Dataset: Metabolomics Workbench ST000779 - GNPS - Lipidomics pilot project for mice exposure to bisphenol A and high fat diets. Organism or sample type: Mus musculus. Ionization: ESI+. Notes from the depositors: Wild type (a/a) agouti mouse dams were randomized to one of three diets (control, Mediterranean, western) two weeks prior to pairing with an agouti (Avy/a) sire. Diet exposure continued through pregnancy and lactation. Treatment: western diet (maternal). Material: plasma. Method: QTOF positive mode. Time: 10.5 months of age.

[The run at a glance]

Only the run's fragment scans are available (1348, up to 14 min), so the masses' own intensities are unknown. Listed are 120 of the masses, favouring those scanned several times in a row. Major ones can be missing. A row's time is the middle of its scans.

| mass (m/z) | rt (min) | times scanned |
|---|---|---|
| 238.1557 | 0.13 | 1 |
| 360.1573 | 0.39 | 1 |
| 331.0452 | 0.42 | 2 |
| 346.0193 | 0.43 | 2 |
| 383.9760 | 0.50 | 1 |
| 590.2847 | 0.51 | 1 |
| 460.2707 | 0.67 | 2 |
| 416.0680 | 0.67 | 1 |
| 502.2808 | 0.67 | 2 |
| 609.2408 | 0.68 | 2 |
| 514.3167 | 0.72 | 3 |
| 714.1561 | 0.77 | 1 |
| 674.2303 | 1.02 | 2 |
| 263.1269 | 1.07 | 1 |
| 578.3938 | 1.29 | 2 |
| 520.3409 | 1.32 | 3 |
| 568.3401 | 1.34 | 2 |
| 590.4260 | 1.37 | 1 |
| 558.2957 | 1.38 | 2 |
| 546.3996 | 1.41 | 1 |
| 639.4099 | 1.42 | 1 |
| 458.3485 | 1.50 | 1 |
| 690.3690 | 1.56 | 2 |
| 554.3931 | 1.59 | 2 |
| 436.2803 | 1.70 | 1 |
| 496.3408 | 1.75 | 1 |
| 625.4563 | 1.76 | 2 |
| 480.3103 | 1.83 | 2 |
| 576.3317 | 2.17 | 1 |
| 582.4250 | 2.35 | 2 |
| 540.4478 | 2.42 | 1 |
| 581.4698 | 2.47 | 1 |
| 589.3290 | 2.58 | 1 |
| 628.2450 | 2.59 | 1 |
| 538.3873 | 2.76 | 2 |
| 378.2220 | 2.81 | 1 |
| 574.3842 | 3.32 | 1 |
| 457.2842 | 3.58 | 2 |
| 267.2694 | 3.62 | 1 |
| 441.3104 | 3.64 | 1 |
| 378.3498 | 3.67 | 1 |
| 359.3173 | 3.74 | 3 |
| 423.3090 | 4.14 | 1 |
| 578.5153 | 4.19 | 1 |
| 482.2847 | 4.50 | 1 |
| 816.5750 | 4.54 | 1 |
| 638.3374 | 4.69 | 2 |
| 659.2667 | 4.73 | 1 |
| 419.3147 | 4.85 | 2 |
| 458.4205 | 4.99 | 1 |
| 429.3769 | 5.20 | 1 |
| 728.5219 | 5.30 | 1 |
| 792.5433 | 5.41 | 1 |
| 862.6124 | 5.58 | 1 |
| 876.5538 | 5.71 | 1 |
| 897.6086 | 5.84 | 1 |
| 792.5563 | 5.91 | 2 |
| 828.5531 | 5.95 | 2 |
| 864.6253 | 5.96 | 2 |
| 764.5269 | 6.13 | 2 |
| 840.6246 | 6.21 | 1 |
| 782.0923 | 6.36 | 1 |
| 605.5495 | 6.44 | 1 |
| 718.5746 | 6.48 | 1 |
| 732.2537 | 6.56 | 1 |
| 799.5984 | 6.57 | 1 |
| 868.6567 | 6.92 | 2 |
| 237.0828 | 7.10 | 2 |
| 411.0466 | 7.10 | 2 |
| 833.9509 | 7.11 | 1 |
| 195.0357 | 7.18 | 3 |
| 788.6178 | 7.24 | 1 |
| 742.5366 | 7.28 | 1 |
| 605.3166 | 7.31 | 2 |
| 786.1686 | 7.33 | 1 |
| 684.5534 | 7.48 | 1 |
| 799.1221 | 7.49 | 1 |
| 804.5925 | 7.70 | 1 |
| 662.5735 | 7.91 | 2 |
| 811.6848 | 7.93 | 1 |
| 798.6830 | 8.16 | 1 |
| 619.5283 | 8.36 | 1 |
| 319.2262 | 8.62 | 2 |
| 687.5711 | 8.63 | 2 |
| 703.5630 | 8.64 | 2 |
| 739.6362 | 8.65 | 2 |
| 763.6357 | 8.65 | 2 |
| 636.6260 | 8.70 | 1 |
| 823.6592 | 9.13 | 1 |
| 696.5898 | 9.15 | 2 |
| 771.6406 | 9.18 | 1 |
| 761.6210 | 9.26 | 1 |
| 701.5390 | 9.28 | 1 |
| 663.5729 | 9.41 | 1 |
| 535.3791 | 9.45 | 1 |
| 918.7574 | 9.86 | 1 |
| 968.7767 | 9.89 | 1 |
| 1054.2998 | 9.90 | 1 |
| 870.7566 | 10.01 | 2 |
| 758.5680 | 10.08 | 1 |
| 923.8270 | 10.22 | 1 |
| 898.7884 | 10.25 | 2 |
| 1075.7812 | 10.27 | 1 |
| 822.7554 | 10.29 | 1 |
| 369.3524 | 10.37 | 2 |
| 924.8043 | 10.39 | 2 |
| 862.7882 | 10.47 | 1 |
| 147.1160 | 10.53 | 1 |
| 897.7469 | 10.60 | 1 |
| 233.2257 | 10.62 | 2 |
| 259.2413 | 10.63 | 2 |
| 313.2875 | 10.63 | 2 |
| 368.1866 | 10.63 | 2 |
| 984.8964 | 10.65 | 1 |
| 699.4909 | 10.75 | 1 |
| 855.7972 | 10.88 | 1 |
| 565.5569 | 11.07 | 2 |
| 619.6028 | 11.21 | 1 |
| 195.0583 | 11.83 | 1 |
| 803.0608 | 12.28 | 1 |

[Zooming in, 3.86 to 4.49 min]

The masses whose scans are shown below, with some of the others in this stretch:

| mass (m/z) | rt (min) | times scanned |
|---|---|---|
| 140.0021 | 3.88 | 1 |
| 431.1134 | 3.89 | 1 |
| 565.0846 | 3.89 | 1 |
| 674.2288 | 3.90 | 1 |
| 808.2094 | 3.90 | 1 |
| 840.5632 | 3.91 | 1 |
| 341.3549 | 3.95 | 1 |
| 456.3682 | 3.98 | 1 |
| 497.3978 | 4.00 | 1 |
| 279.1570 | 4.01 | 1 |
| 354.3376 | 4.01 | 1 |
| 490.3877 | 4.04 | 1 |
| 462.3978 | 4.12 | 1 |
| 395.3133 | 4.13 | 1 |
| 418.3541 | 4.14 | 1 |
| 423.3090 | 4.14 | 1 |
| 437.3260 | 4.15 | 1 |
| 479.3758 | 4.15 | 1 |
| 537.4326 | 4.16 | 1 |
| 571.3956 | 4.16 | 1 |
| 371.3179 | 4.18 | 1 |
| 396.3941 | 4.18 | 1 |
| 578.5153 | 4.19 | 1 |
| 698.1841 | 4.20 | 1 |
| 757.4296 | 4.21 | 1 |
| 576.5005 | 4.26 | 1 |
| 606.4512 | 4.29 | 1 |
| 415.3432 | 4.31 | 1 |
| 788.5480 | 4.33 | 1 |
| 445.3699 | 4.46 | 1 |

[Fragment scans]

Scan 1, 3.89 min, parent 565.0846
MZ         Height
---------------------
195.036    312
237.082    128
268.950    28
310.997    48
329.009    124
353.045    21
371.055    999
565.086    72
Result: Formula candidates: C16H27N2O16P2+, score 0.27. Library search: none.

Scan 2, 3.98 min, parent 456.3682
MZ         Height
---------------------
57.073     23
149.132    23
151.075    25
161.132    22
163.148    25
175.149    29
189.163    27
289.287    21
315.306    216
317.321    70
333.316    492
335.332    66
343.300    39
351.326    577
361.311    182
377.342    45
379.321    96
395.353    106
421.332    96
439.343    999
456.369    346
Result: Ion formula C26H50NO5+; adduct and structure open. Confidence 0.99.
Annotated peaks: 315.306 C23H39+; 317.321 C23H41+; 333.316 C23H41O+; 335.332 C23H43O+; 351.326 C23H43O2+; 361.311 C24H41O2+; 377.342 C25H45O2+ (loss of CH5NO3); 379.321 C24H43O3+ (loss of C2H7NO2); 395.353 C25H47O3+ (loss of CH3NO2); 421.332 C26H45O4+ (loss of H2O + NH3); 439.343 C26H47O5+ (loss of NH3); 456.369 C26H50NO5+ precursor

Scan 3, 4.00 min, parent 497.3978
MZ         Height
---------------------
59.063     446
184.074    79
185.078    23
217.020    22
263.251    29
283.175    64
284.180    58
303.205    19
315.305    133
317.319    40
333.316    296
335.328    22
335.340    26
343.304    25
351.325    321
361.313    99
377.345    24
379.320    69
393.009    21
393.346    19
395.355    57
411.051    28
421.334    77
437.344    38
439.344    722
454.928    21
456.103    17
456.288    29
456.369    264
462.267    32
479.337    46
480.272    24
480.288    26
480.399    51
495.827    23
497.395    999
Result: Tentative composition C28H53N2O5+. Another ion of the same compound would help confirm this. Confidence 0.69.
Annotated peaks: 315.305 C23H39+; 317.319 C18H41N2O2+; 333.316 C23H41O+; 351.325 C23H43O2+; 361.313 C24H41O2+; 379.320 C19H43N2O5+; 395.355 C25H47O3+; 421.334 C26H45O4+ (loss of C2H8N2O); 439.344 C26H47O5+ (loss of C2H6N2); 456.369 C26H50NO5+ (loss of C2H3N); 497.395 C28H53N2O5+ precursor

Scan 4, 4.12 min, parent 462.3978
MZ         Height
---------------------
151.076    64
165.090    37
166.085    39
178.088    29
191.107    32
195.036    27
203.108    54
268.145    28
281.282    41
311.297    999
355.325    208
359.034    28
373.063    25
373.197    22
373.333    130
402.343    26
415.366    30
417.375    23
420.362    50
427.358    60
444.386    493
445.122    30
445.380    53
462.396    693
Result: Formula candidates: C29H52NO3+, score 0.81. The first would be C29H51NO3 as [M+H]+. Under C29H52NO3+: assigned product ions: 444.386 C29H50NO2+, 427.358 C29H47O2+, 311.297 C20H39O2+, 203.108 C13H15O2+, 151.076 C9H11O2+. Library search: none.

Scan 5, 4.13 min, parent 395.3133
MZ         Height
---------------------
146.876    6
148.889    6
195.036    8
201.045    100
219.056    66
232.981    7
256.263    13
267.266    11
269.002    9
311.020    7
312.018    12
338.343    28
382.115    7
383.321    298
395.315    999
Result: Ion formula C22H44NaO4+; adduct and structure open. Another ion of the same compound would help confirm this.

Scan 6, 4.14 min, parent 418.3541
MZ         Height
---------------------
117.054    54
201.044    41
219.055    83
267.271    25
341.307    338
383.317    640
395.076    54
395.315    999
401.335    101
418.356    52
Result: Precursor loses H2O + NH3 to 383.317. Low-mass fragments fit 117.054 C5H9O3+. Formula: undetermined. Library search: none.

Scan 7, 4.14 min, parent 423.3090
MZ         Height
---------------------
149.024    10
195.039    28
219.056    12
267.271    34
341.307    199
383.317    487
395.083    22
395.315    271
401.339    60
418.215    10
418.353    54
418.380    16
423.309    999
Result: Tentative composition C23H44NaO5+.
Annotated peaks: 341.307 C21H41O3+ (loss of C2H3NaO2); 395.315 C22H44NaO4+ (loss of CO); 423.309 C23H44NaO5+ precursor

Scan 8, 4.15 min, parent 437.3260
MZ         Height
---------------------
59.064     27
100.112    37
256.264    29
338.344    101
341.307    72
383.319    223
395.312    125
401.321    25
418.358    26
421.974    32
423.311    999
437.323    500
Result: Formula candidates: C26H45O5+, score 0.45. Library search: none.

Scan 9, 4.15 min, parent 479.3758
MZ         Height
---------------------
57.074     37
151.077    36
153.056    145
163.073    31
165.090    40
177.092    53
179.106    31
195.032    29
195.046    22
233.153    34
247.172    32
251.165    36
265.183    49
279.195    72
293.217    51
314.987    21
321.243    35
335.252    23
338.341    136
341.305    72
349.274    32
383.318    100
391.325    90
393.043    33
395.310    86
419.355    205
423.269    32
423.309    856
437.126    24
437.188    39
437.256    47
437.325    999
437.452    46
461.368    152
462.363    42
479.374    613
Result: Tentative composition C29H51O5+. This scan alone may not settle the call.

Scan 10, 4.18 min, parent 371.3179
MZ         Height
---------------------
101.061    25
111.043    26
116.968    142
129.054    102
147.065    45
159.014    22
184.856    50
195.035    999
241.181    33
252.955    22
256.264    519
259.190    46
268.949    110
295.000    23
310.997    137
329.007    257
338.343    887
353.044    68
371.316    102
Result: Tentative composition C22H43O4+. The call may need more than this one scan. Some main peaks are unassigned, so the spectrum may be mixed.

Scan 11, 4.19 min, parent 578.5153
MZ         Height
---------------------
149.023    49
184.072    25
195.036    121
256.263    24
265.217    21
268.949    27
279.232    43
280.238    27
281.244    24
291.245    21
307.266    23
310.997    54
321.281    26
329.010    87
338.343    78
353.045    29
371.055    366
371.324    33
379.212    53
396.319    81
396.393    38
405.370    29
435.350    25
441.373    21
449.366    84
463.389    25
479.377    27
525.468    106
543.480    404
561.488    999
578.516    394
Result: Tentative composition C36H68NO4+. Confidence 0.67.
Chance of each structure for C36H64O4 [M+NH4]+: CCCCCCC1C=CC(CCCCCCCC(=O)O)C(C=CCCCCCCCC(=O)O)C1CCCCCC 20%; CCCCCC1C=CC(CCCCCCCCC(=O)O)C(C=CCCCCCCCCC(=O)O)C1CCCCC 10%; CCCCCC=CCC1C(CCCCCC)C=CC(CCCCCCCC(=O)O)C1CCCCCCCC(=O)O 9%; none of these 61%
Annotated peaks: 279.232 C18H31O2+; 338.343 C22H44NO+; 449.366 C28H49O4+; 525.468 C36H61O2+ (loss of 2 H2O + NH3); 543.480 C36H63O3+ (loss of H2O + NH3); 561.488 C36H65O4+ (loss of NH3); 578.516 C36H68NO4+ precursor

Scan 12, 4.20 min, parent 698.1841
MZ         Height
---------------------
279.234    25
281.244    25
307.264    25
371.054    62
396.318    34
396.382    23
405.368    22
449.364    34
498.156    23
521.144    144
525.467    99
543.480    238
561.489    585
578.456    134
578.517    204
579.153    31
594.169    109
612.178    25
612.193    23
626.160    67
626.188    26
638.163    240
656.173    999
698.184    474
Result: Precursor loses C2H2O to 656.173, C2H4O2 to 638.163. Formula: undetermined. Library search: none.

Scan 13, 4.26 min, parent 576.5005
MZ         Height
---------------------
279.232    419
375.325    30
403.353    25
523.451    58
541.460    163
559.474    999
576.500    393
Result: Ion C36H66NO4+, likely [M+NH4]+ of C36H62O4; structure open. Confidence 0.97. Class: Fatty Acyls.
Annotated peaks: 279.232 C18H31O2+; 523.451 C36H59O2+ (loss of 2 H2O + NH3); 559.474 C36H63O4+ (loss of NH3); 576.500 C36H66NO4+ precursor

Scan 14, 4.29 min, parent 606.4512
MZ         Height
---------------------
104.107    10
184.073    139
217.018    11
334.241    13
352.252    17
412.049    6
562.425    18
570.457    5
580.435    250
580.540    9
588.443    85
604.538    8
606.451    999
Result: Lipid: LPC 24:1 (C32H64NO7P, [M+H]+).
Annotated peaks: 184.073 C5H15NO4P+; 562.425 C30H61NO6P+ (loss of C2H4O); 580.435 C30H63NO7P+ (loss of C2H2); 588.443 C32H63NO6P+ (loss of H2O); 606.451 C32H65NO7P+ precursor

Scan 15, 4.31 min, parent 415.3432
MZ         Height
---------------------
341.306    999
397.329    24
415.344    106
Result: Ion formula C24H47O5+; adduct and structure open. Confidence 1.00.
Annotated peaks: 341.306 C21H41O3+ (loss of C3H6O2); 415.344 C24H47O5+ precursor

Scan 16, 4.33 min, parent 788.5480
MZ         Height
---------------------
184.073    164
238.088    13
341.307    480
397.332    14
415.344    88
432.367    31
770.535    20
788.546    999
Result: Likely the lipid PS 36:2 (C42H78NO10P, [M+H]+). Confidence 0.74.
Annotated peaks: 184.073 C5H15NO4P+; 341.307 C21H41O3+; 415.344 C24H47O5+; 770.535 C42H77NO9P+ (loss of H2O); 788.546 C42H79NO10P+ precursor

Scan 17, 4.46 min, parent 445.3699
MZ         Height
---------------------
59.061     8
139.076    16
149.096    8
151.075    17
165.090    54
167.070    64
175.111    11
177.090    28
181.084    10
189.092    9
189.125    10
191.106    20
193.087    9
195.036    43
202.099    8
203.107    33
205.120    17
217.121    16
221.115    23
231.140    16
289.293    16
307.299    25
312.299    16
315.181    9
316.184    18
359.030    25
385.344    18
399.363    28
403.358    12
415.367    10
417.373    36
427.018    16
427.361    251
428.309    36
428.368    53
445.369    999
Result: Tentative composition C29H49O3+. The call may need more than this one scan. Confidence 0.52.
Annotated peaks: 139.076 C8H11O2+; 203.107 C13H15O2+; 231.140 C15H19O2+; 307.299 C21H39O+; 399.363 C28H47O+ (loss of CH2O2); 403.358 C27H47O2+ (loss of C2H2O); 417.373 C28H49O2+ (loss of CO); 427.361 C29H47O2+ (loss of H2O); 445.369 C29H49O3+ precursor

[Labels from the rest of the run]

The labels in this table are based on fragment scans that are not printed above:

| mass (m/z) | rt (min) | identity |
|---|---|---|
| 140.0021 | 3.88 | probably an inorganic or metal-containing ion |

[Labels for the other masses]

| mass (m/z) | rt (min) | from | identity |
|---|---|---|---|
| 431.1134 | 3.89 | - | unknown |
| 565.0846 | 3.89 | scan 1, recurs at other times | unknown (perhaps background, or a peak's tail) |
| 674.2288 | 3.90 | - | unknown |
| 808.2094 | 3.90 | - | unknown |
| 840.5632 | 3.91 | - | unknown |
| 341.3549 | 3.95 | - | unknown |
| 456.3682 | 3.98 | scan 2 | C26H50NO5+ |
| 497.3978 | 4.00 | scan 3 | tentatively C28H53N2O5+ |
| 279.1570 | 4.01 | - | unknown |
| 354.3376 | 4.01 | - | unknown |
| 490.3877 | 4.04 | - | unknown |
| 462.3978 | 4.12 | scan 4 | unknown |
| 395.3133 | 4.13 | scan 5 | probably C22H44NaO4+ |
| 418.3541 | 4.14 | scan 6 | unknown |
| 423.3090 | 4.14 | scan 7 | tentatively C23H44NaO5+ |
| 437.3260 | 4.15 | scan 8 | unknown |
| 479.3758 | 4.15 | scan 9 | tentatively C29H51O5+ |
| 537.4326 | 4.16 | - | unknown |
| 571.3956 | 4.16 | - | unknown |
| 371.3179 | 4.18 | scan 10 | tentatively C22H43O4+ (the spectrum may be mixed) |
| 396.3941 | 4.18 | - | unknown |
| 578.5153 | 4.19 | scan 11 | tentatively C36H68NO4+ |
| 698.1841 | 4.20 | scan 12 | unknown |
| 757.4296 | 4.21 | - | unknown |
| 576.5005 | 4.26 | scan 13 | probably C36H62O4 [M+NH4]+ |
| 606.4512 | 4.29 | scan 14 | LPC 24:1, C32H64NO7P [M+H]+ |
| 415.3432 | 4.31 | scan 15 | C24H47O5+ |
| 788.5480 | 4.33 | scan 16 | likely PS 36:2, C42H78NO10P [M+H]+ |
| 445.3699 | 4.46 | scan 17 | tentatively C29H49O3+ |